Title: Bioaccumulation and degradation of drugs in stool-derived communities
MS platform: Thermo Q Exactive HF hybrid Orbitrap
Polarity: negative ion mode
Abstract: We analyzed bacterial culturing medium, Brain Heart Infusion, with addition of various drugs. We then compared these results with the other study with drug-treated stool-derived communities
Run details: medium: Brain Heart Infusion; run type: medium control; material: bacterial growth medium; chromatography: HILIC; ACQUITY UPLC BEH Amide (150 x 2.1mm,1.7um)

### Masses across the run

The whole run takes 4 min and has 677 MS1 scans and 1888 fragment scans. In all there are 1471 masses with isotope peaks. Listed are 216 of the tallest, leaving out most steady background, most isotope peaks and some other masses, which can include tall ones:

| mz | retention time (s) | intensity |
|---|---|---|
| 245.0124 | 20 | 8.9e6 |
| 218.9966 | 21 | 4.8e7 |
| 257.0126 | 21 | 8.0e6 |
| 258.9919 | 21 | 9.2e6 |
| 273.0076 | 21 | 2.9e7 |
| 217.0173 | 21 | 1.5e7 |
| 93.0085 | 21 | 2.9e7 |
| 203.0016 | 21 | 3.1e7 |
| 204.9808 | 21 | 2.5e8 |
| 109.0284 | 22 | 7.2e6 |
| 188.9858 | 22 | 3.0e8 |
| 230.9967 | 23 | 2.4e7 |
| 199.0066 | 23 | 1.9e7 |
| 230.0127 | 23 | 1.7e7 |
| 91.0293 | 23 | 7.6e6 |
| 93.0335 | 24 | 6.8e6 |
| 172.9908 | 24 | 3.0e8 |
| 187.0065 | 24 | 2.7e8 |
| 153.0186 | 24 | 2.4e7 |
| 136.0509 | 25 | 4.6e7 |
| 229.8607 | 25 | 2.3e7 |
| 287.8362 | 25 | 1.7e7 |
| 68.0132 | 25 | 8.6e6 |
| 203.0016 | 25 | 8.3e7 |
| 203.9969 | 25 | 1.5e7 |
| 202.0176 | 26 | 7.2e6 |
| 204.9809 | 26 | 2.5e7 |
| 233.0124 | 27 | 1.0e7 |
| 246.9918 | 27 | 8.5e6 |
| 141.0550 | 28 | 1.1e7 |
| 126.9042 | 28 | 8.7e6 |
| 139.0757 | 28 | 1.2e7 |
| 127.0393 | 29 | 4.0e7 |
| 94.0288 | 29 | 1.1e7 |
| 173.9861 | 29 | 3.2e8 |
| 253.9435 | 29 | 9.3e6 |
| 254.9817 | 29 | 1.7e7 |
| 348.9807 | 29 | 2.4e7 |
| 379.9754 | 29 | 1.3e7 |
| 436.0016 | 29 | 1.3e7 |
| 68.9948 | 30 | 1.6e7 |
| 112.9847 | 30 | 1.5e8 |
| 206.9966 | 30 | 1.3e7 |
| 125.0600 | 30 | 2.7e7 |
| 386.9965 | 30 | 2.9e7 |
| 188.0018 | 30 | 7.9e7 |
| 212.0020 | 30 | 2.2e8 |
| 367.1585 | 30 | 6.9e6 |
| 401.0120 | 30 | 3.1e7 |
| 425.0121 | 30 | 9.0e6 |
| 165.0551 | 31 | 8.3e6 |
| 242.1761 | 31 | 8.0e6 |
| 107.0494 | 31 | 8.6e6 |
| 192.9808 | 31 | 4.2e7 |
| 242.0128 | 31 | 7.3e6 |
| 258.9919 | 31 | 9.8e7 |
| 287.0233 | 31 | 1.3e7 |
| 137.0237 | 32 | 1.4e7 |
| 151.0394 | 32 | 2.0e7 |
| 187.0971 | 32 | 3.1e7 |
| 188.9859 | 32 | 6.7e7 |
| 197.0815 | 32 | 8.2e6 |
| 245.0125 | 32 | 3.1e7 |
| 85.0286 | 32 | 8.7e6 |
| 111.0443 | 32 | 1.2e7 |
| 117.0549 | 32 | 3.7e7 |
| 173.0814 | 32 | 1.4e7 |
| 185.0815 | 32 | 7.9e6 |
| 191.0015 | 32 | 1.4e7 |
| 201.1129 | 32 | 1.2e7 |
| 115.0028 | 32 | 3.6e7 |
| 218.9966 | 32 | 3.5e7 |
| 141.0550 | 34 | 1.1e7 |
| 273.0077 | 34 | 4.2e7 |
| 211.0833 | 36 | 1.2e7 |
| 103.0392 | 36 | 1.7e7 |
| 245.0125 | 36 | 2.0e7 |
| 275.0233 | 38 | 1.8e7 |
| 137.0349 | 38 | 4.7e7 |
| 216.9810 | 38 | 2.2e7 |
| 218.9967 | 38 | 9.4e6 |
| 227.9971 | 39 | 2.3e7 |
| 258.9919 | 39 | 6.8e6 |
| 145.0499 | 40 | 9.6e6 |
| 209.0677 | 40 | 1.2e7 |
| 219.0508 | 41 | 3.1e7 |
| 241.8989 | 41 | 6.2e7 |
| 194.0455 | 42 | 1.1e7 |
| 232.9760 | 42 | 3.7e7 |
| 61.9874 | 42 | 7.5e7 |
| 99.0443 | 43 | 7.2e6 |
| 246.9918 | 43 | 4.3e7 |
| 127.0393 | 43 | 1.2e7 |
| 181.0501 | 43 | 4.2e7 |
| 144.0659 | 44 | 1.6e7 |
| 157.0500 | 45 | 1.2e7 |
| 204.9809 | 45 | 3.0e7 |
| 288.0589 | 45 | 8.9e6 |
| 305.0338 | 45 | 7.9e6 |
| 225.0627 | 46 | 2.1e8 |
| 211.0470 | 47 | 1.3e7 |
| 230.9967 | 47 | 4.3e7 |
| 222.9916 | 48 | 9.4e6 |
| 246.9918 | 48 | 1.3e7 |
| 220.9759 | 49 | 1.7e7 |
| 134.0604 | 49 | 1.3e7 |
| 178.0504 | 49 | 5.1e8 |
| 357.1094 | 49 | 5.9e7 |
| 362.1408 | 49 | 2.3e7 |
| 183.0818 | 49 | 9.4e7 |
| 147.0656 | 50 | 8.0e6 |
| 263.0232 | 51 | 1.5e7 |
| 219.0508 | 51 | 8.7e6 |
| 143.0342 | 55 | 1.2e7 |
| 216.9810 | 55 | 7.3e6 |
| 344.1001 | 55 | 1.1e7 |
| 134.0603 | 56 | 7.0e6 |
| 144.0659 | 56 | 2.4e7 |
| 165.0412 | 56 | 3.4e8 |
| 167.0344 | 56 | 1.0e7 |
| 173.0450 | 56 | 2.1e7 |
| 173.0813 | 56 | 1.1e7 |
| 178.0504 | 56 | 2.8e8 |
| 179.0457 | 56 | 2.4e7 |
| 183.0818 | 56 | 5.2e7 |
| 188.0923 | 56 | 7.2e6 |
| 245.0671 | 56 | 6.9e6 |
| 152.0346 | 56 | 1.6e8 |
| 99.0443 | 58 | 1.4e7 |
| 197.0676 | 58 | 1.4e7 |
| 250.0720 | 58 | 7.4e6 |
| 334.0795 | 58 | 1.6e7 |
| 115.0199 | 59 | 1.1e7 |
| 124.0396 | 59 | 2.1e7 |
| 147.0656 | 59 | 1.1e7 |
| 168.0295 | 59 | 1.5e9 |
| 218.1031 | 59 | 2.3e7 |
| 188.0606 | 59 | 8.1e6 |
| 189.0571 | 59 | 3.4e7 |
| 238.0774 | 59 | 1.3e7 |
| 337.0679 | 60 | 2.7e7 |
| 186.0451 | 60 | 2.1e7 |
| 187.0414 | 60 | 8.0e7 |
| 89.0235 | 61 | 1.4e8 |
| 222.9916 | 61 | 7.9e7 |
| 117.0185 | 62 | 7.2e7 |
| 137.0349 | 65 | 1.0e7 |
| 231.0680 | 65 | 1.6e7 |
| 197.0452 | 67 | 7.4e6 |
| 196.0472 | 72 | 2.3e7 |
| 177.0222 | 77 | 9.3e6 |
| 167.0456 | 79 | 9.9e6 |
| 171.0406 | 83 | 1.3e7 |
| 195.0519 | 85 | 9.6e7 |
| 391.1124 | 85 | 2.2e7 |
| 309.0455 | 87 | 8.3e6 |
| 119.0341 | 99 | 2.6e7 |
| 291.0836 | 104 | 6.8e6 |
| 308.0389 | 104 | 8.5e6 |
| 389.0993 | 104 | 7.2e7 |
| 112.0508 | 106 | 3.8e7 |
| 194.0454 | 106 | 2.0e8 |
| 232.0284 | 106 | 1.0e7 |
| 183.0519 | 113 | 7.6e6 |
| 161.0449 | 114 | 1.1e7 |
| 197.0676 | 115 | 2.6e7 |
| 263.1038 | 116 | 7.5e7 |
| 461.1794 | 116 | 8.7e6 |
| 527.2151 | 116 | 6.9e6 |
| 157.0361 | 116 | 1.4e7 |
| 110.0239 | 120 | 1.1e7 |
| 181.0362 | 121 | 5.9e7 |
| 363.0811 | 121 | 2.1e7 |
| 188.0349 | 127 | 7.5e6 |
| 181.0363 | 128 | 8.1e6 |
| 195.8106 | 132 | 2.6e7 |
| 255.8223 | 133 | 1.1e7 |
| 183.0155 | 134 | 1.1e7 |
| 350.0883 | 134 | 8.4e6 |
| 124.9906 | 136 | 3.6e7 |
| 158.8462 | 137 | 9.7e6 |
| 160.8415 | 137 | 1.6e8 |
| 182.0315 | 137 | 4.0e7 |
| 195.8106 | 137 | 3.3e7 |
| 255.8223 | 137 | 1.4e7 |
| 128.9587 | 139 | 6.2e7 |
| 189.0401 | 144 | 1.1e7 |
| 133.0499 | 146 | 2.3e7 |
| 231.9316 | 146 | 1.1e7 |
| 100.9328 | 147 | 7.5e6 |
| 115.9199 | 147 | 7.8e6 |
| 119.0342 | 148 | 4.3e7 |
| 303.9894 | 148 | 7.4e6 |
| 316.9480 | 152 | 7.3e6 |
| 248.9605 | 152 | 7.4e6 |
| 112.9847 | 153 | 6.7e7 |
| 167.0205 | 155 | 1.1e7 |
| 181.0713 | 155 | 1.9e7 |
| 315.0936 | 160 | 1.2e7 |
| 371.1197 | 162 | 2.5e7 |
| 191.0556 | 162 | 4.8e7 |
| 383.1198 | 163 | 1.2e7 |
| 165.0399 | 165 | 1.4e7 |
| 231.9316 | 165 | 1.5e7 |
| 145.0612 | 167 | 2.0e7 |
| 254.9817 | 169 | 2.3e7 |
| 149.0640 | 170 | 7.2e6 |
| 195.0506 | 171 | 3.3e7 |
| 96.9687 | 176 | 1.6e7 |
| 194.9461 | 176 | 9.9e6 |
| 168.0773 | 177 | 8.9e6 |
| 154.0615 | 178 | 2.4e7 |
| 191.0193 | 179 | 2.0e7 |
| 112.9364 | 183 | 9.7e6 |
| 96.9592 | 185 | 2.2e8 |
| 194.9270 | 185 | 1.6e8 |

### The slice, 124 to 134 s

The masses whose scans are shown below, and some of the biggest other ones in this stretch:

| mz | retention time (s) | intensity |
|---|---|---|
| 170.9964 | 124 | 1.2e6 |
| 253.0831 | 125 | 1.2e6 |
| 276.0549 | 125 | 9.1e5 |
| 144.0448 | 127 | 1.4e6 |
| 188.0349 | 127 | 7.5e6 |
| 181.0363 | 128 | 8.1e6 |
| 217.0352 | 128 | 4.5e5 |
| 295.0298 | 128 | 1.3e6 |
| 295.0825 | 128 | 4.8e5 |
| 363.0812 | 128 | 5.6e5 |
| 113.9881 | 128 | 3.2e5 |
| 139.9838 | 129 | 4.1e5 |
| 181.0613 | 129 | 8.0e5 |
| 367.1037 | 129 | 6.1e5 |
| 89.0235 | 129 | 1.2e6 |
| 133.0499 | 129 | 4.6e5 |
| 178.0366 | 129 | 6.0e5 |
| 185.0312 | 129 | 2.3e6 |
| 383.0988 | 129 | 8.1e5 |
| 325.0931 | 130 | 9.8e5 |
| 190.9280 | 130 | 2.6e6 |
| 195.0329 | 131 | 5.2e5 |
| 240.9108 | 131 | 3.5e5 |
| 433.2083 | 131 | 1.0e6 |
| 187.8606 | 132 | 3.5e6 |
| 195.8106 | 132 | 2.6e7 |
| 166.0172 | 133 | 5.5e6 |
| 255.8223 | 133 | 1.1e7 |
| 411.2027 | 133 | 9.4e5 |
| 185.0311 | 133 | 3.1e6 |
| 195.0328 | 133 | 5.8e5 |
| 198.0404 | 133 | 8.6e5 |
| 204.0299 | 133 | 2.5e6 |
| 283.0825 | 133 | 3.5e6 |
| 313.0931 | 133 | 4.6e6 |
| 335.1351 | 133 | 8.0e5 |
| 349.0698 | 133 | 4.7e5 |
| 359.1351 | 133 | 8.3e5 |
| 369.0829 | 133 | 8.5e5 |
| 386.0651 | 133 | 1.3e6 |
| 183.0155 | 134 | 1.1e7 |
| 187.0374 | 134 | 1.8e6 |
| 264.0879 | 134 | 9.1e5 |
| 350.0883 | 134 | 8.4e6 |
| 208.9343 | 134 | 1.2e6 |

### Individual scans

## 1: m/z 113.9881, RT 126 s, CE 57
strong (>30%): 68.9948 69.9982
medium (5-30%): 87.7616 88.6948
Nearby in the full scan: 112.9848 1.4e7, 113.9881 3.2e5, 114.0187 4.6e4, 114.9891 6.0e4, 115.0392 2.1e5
Ion formula C2F3O2-; adduct and structure open. What was isolated is the M+1 isotope of that ion.

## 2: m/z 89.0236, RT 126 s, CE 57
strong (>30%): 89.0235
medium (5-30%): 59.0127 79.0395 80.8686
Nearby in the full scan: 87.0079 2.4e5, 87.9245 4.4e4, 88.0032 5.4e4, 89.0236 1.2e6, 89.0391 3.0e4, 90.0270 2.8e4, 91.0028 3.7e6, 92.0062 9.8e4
Best ion formula, uncertain: C3H5O3-.

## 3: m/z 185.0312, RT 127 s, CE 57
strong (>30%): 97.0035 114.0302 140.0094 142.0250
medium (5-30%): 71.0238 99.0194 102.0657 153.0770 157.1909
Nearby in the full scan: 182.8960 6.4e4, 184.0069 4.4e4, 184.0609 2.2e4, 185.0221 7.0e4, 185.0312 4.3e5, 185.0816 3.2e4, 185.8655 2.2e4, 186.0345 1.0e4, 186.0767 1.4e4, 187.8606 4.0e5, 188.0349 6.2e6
Best ion formula, uncertain: C5H5N4O4-.
Peak formulas, by exact mass: 71.0238: C2H3N2O- | 97.0035: C3HN2O2- (loss of C2H4N2O2) | 99.0194: C3H3N2O2- (loss of C2H2N2O2) | 114.0302: C3H4N3O2- (loss of C2HNO2) | 140.0094: C4H2N3O3- (loss of CH3NO) | 142.0250: C4H4N3O3- (loss of HNCO)

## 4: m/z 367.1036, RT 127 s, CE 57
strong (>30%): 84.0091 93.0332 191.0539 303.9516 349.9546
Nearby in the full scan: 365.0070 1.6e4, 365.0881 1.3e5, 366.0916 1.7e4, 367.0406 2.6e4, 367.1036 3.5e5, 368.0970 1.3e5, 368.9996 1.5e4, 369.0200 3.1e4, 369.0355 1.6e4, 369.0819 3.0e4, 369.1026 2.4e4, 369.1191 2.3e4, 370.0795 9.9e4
Likely 3-O-Feruloylquinic acid, COc1cc(C=CC(=O)OC2CC(O)(C(=O)O)CC(O)C2O)ccc1O or a close isomer (C17H20O9, [M-H]-). Much of the strong signal is not assigned to this ion.

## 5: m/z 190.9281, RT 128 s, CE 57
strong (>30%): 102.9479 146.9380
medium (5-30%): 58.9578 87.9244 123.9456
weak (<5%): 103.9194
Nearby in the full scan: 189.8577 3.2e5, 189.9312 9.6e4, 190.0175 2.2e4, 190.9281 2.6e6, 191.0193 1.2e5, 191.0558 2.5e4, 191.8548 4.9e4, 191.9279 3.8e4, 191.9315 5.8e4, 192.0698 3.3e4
Likely inorganic or metal-containing ion.

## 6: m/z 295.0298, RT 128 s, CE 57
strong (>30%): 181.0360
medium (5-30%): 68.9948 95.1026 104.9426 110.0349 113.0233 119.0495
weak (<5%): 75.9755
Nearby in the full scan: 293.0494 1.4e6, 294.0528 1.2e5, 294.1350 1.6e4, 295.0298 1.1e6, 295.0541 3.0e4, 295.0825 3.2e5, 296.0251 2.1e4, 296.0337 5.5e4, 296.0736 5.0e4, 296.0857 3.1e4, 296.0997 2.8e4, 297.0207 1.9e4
Likely formula C6H6N4O3 ([M+CF3COO]-, ion C8H6F3N4O5-). Class: Imidazopyrimidines. This ion alone may not settle the call.
Peak formulas, by exact mass: 68.9948: CF3-

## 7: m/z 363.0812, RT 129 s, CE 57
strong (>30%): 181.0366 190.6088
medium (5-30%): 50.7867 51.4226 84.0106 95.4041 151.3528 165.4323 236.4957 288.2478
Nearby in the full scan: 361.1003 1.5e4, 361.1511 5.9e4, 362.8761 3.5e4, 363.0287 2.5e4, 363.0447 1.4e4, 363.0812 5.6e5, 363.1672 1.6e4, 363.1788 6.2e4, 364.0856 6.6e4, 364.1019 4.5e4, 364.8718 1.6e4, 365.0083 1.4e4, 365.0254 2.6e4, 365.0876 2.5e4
Comes out with scan 6, and the two masses fit one molecule, C6H6N4O3, as [M+CF3COO]- there and [2M-H]- here. So this ion is probably C12H11N8O6-.

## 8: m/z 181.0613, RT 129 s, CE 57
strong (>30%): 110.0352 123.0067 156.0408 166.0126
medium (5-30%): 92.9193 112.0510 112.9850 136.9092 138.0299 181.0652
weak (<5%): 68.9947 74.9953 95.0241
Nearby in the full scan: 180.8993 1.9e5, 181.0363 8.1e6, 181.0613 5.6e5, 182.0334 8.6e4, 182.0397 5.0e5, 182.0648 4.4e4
Best ion formula, uncertain: C8H9N2O3-. The call may need more than this one scan. The spectrum may be mixed.

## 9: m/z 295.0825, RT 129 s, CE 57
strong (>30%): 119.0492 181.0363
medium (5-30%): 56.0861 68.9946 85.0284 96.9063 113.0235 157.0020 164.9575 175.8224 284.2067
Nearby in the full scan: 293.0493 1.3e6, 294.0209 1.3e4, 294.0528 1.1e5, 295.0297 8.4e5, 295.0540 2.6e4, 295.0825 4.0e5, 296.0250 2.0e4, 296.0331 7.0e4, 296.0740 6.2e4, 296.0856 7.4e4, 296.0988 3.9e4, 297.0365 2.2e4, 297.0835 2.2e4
Best ion formula, uncertain: C14H15O7-. This ion alone may not settle the call. The spectrum may be mixed.

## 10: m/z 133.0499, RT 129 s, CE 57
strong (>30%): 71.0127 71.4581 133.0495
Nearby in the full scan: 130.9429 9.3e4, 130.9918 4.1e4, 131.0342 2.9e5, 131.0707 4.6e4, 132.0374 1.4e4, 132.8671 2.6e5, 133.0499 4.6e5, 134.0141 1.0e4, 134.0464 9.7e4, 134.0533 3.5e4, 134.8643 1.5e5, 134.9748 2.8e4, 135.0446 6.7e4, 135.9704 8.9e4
Best ion formula, uncertain: C5H9O4-. A better scan would help confirm this.
Peak formulas, by exact mass: 71.0127: C3H3O2- (loss of C2H6O2) | 133.0495: precursor

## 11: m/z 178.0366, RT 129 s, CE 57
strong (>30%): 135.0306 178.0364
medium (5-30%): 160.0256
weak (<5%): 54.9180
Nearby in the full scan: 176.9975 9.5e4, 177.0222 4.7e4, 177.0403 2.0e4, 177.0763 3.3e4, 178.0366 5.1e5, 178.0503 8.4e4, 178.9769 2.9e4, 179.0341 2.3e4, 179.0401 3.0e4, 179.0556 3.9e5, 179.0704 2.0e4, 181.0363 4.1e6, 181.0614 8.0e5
Likely formula C6H5N5O2 ([M-H]-, ion C6H4N5O2-).
Ranked candidates for C6H5N5O2 [M-H]-: Xanthopterin, Nc1nc(O)c2[nH]c(=O)cnc2n1 (0.44) | Isoxanthopterin, N=c1nc(O)c2ncc(O)nc2[nH]1 (0.18) | something else (0.38)
Peak formulas, by exact mass: 135.0306: C5H3N4O- (loss of HNCO) | 178.0364: precursor

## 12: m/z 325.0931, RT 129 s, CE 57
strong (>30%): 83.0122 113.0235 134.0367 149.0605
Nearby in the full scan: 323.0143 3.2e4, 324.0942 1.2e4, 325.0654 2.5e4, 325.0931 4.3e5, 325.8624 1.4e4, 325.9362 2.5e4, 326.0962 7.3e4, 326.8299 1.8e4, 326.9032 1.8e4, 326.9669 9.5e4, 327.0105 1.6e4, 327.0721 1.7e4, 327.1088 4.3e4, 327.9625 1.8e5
Likely formula C15H18O8 ([M-H]-, ion C15H17O8-).
Ranked candidates for C15H18O8 [M-H]-: 4-vinylguaiacol glucuronide, C=Cc1ccc(OC2OC(C(=O)O)C(O)C(O)C2O)c(OC)c1 (0.12) | something else (0.88)
Peak formulas, by exact mass: 83.0122: C4H3O2- | 113.0235: C5H5O3- | 149.0605: C9H9O2-

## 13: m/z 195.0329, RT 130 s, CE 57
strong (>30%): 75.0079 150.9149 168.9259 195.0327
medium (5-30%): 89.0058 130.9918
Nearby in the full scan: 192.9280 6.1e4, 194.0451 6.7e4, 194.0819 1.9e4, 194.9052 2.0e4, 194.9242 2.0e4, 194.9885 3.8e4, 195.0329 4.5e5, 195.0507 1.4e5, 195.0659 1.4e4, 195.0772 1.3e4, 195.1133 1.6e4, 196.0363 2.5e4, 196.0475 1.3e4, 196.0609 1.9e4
Best ion formula, uncertain: C6H11O5S-.
Peak formulas, by exact mass: 75.0079: C2H3O3- | 89.0058: C3H5OS- | 195.0327: precursor

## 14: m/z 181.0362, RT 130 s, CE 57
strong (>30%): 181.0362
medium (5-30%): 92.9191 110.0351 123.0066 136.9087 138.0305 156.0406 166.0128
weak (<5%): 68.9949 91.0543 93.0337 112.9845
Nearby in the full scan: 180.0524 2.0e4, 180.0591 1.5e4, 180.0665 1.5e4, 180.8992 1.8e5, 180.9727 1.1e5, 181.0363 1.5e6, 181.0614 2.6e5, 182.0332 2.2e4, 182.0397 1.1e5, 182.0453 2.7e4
Elutes with scan 6, and the two masses fit one molecule, C6H6N4O3, as [M+CF3COO]- there and [M-H]- here. The ion is then C6H5N4O3-.

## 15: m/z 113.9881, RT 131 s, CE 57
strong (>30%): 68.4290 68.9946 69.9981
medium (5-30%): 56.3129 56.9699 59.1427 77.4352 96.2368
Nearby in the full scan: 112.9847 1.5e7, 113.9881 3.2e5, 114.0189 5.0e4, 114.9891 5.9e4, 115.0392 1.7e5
Ion formula C2F3O2-; adduct and structure open. What was isolated is the M+1 isotope of that ion.

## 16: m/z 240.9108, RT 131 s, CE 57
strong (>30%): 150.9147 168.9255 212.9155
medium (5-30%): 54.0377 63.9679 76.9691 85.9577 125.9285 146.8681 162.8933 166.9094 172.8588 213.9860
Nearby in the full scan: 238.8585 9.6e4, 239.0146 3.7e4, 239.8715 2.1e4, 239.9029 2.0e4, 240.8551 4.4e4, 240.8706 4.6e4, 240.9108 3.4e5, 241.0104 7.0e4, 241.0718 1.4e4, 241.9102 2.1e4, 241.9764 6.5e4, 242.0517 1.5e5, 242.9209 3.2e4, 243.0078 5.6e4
Likely inorganic or metal-containing ion.

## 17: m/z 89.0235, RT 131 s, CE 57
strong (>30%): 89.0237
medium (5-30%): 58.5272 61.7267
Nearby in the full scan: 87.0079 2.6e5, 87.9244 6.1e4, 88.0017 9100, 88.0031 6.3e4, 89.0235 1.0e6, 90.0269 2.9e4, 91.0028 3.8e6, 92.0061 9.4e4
Ion formula C3H5O3-; adduct and structure open. A better scan would help confirm this.

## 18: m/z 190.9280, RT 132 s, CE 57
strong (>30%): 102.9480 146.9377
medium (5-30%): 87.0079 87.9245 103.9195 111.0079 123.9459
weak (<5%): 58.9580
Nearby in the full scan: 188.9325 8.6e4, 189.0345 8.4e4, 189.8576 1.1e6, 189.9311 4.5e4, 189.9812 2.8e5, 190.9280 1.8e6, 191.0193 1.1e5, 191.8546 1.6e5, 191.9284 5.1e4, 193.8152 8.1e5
Likely inorganic or metal-containing ion.

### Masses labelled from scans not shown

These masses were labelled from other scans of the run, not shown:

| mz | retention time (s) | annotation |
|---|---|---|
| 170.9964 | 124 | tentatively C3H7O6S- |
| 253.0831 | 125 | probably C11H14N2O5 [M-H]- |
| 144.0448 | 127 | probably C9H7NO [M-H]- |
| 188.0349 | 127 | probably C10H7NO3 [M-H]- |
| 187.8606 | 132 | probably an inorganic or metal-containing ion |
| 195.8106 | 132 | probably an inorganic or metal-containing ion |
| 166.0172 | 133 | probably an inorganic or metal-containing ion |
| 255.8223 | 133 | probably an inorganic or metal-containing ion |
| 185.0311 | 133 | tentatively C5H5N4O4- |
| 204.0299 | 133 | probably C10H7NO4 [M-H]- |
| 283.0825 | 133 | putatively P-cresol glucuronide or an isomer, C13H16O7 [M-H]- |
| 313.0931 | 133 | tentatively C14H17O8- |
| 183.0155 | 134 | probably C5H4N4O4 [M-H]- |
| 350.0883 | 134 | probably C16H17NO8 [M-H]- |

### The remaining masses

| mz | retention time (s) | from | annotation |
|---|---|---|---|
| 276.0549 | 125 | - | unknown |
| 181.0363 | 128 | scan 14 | probably C6H6N4O3 [M-H]- |
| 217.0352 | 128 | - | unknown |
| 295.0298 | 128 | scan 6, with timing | probably [M+CF3COO]- of the molecule that gives 181.0363 (C6H6N4O3) |
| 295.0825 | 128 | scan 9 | tentatively C14H15O7- (the spectrum may be mixed) |
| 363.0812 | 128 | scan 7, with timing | probably [2M-H]- of the molecule that gives 181.0363 (C6H6N4O3) |
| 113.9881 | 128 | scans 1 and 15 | perhaps an isotope peak of C2F3O2- |
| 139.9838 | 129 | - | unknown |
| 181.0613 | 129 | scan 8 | tentatively C8H9N2O3- (the spectrum may be mixed) |
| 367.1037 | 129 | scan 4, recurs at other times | likely 3-O-Feruloylquinic acid or an isomer, C17H20O9 [M-H]- (the spectrum may be mixed) (perhaps background, or a peak's tail) |
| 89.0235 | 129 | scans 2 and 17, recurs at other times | tentatively C3H5O3- (perhaps background, or a peak's tail) |
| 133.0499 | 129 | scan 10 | tentatively C5H9O4- |
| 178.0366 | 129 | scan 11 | probably C6H5N5O2 [M-H]- |
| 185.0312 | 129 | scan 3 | tentatively C5H5N4O4- |
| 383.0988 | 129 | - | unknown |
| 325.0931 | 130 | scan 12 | probably C15H18O8 [M-H]- |
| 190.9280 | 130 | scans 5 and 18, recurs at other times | probably an inorganic or metal-containing ion (perhaps background, or a peak's tail) |
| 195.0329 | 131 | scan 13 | tentatively C6H11O5S- |
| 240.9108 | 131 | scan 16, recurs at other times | probably an inorganic or metal-containing ion (perhaps background, or a peak's tail) |
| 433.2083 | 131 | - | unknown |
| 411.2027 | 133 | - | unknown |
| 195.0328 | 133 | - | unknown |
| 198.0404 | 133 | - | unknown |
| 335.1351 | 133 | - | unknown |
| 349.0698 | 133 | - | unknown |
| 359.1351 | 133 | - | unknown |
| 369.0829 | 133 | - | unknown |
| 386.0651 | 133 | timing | probably [M+Cl]- of the molecule that gives 350.0883 (C16H17NO8) |
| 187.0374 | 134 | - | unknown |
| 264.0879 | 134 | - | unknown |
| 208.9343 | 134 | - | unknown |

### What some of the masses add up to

- At 128 s, 3 masses probably come from one molecule, C6H6N4O3: 181.0363 [M-H]-, 295.0298 [M+CF3COO]- and 363.0812 [2M-H]-.
- At 134 s, 2 masses probably come from one molecule, C16H17NO8: 350.0883 [M-H]- and 386.0651 [M+Cl]-.